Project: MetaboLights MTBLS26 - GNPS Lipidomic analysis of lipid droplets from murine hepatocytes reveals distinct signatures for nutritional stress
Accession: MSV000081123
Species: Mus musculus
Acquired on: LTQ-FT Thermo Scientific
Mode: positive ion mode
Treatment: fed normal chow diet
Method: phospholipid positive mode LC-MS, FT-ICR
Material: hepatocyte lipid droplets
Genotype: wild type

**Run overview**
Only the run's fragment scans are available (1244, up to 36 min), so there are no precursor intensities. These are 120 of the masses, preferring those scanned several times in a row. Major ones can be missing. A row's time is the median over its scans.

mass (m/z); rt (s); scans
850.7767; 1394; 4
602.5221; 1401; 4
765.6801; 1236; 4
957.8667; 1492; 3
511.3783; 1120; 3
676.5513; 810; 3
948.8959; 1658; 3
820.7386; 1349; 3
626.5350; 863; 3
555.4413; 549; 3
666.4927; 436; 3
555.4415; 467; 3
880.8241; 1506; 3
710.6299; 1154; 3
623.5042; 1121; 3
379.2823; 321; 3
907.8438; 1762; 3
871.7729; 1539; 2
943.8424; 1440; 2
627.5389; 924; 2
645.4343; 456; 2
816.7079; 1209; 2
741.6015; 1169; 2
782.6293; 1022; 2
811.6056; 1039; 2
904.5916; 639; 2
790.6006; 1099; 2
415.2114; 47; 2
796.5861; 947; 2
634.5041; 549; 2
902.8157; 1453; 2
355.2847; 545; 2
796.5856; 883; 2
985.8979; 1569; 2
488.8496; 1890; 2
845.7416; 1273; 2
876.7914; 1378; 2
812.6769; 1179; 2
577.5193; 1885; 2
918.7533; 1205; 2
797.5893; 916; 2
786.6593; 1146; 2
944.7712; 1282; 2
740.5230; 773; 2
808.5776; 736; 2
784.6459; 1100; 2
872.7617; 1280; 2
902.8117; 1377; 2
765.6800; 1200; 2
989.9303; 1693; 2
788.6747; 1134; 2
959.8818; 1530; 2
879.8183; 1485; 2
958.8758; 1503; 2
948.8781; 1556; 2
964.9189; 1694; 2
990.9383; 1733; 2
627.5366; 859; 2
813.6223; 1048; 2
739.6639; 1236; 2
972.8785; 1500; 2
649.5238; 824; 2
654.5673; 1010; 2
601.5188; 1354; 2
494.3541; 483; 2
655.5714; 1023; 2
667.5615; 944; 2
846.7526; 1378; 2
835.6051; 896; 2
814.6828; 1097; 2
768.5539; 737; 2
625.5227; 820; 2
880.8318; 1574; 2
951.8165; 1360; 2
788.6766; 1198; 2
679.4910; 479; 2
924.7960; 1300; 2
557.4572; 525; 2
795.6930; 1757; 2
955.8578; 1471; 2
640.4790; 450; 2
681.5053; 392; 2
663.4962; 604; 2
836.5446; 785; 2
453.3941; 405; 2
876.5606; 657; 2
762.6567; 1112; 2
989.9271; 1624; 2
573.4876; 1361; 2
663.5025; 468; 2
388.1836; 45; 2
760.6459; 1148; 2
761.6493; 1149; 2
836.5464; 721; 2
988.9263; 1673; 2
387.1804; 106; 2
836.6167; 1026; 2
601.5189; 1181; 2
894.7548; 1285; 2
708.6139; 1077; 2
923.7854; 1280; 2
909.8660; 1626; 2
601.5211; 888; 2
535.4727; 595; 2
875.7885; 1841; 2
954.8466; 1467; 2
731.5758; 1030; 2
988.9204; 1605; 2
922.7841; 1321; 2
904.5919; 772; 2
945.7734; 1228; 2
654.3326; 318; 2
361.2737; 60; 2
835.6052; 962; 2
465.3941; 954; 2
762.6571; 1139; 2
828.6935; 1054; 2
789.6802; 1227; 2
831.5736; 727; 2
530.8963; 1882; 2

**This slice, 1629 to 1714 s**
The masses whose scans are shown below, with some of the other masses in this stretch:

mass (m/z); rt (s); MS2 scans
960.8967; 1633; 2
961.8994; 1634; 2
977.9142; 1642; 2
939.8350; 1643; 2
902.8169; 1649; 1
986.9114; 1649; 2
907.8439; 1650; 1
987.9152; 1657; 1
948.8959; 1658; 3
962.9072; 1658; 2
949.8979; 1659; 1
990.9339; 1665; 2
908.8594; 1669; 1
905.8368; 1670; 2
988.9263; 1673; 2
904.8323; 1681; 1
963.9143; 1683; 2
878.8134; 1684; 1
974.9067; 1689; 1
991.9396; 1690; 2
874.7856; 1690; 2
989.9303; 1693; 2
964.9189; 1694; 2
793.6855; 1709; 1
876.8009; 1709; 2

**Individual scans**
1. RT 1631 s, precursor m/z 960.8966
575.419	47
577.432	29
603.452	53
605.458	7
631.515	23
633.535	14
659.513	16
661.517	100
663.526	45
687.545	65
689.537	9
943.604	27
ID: Best ion formula, uncertain: C61H118NO6+. This scan alone may not settle the call. Much of the strong signal is not assigned to this ion.

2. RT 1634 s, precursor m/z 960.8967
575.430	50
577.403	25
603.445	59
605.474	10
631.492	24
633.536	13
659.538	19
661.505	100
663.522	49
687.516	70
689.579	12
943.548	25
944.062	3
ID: Best ion formula, uncertain: C61H118NO6+. This scan alone may not settle the call. Much of the strong signal is not assigned to this ion.

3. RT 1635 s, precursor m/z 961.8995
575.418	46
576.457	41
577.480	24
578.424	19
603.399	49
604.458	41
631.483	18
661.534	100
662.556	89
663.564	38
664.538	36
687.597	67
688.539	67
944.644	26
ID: Best ion formula, uncertain: C61H118NO6+. What was isolated is the M+1 isotope of that ion.

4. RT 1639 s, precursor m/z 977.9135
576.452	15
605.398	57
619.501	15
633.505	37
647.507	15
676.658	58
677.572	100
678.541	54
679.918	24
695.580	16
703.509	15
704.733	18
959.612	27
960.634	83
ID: Best ion formula, uncertain: C61H121N2O6+. Another ion of the same compound would help confirm this. Much of the strong signal is not assigned to this ion.

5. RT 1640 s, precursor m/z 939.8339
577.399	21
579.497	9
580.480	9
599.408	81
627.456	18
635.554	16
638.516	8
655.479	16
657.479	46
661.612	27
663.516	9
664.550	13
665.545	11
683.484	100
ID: Best ion formula, uncertain: C61H111O6+. Another ion of the same compound would help confirm this. Much of the strong signal is not assigned to this ion.

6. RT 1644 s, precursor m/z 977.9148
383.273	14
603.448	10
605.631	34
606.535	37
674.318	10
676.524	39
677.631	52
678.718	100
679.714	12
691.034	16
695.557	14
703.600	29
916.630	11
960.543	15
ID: Best ion formula, uncertain: C61H121N2O6+. Another ion of the same compound would help confirm this.

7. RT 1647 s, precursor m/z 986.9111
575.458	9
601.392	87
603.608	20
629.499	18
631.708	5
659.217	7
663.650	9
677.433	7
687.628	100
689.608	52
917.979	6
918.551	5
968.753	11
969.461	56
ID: Best ion formula, uncertain: C63H120NO6+.

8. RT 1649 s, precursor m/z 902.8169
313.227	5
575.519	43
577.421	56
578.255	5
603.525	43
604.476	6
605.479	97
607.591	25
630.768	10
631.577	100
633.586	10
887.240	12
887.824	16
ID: Ion formula C57H108NO6+; adduct and structure open. Likely class: Glycerolipids.

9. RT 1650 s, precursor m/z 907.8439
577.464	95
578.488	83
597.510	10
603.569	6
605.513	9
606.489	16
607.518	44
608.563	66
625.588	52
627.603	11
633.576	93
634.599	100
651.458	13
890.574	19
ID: Best ion formula, uncertain: C57H112NO6+. What was isolated is the M+1 isotope of that ion.

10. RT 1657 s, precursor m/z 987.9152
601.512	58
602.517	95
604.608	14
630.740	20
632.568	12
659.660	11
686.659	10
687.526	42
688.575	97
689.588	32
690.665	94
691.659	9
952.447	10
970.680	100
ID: Best ion formula, uncertain: C63H120NO6+. What was isolated is the M+1 isotope of that ion.

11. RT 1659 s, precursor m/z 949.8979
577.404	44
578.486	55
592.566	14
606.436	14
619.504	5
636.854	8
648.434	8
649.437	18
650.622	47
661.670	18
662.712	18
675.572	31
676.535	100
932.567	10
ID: Ion formula C60H118NO6+; adduct and structure open. What was isolated is the M+1 isotope of that ion.

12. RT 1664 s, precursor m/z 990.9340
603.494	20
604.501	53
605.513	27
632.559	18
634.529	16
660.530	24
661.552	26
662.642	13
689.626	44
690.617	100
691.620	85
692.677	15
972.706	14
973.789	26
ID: Best ion formula, uncertain: C63H124NO6+.

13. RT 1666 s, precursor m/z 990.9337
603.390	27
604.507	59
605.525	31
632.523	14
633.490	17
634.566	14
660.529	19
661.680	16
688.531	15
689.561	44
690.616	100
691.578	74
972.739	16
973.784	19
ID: Best ion formula, uncertain: C63H122NO6+. What was isolated is the M+2 isotope of that ion.

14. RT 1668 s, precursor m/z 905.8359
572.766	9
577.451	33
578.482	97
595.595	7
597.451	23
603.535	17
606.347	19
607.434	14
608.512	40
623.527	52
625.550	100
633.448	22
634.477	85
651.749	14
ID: Best ion formula, uncertain: C57H110NO6+. What was isolated is the M+1 isotope of that ion.

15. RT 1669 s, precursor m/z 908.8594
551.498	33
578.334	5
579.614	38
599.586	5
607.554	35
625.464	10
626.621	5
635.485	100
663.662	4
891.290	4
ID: Best ion formula, uncertain: C57H114NO6+. Much of the strong signal is not assigned to this ion.

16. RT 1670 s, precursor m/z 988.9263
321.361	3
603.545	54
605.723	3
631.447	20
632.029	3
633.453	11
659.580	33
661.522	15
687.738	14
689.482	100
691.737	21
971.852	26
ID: Best ion formula, uncertain: C63H122NO6+. Much of the strong signal is not assigned to this ion.

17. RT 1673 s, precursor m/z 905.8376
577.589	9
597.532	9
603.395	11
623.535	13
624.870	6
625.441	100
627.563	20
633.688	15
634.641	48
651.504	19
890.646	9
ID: Best ion formula, uncertain: C57H110NO6+. What was isolated is the M+1 isotope of that ion.

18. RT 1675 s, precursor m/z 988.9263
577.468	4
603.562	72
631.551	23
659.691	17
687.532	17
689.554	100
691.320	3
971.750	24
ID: Best ion formula, uncertain: C63H122NO6+. Much of the strong signal is not assigned to this ion.

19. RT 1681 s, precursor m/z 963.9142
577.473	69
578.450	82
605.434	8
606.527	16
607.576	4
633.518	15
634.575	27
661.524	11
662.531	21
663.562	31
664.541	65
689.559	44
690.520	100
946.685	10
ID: Best ion formula, uncertain: C61H120NO6+. What was isolated is the M+1 isotope of that ion.

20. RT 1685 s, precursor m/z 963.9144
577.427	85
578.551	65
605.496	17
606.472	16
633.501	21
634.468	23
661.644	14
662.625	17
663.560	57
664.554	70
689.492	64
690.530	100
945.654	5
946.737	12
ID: Best ion formula, uncertain: C61H120NO6+. What was isolated is the M+1 isotope of that ion.

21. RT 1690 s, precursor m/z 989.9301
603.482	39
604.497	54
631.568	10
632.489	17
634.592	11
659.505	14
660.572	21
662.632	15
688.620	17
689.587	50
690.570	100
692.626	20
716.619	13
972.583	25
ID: Best ion formula, uncertain: C63H122NO6+. What was isolated is the M+1 isotope of that ion.

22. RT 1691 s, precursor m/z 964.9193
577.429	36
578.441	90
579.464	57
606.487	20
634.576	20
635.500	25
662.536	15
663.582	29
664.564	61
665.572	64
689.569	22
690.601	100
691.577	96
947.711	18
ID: Best ion formula, uncertain: C61H120NO6+. What was isolated is the M+2 isotope of that ion.

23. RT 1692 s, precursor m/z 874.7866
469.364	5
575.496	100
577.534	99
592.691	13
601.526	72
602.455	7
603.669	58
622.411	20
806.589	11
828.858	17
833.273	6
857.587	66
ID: Ion formula C55H104NO6+; adduct and structure open. Likely class: Glycerolipids.

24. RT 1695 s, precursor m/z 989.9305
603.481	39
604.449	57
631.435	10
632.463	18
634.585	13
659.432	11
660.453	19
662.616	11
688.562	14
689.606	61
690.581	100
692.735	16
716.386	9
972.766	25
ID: Best ion formula, uncertain: C63H122NO6+.

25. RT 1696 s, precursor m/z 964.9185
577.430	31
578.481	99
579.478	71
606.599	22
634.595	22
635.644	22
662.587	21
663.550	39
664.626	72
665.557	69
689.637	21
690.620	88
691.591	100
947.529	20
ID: Best ion formula, uncertain: C61H120NO6+. What was isolated is the M+2 isotope of that ion.

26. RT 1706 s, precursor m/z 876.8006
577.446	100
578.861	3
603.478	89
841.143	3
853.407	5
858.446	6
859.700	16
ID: Best ion formula, uncertain: C55H106NO6+. Much of the strong signal is not assigned to this ion.

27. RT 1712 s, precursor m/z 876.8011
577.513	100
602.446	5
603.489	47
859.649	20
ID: Best ion formula, uncertain: C55H106NO6+. Much of the strong signal is not assigned to this ion.

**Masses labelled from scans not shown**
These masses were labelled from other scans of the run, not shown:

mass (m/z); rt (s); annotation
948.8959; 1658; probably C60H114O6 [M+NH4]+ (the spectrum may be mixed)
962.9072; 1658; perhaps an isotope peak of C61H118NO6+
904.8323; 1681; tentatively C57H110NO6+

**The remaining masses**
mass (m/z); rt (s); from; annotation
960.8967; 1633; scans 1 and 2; tentatively C61H118NO6+ (the spectrum may be mixed)
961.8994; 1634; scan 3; perhaps an isotope peak of C61H118NO6+
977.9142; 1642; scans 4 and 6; tentatively C61H121N2O6+ (the spectrum may be mixed)
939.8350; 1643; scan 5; tentatively C61H111O6+ (the spectrum may be mixed)
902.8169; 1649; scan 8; C57H108NO6+
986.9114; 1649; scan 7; tentatively C63H120NO6+
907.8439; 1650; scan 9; perhaps an isotope peak of C57H112NO6+
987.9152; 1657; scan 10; perhaps an isotope peak of C63H120NO6+
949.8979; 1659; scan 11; perhaps an isotope peak of C60H118NO6+
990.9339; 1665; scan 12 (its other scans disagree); tentatively C63H124NO6+
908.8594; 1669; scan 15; tentatively C57H114NO6+ (the spectrum may be mixed)
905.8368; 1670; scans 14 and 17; perhaps an isotope peak of C57H110NO6+
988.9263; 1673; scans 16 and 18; tentatively C63H122NO6+ (the spectrum may be mixed)
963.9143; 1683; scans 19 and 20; perhaps an isotope peak of C61H120NO6+
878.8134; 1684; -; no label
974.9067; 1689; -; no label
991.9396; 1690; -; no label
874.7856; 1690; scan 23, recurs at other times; C55H104NO6+ (perhaps background, or a peak's tail)
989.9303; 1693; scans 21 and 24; perhaps an isotope peak of C63H122NO6+
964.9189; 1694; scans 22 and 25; perhaps an isotope peak of C61H120NO6+
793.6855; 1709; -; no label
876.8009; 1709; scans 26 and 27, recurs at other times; tentatively C55H106NO6+ (the spectrum may be mixed) (perhaps background, or a peak's tail)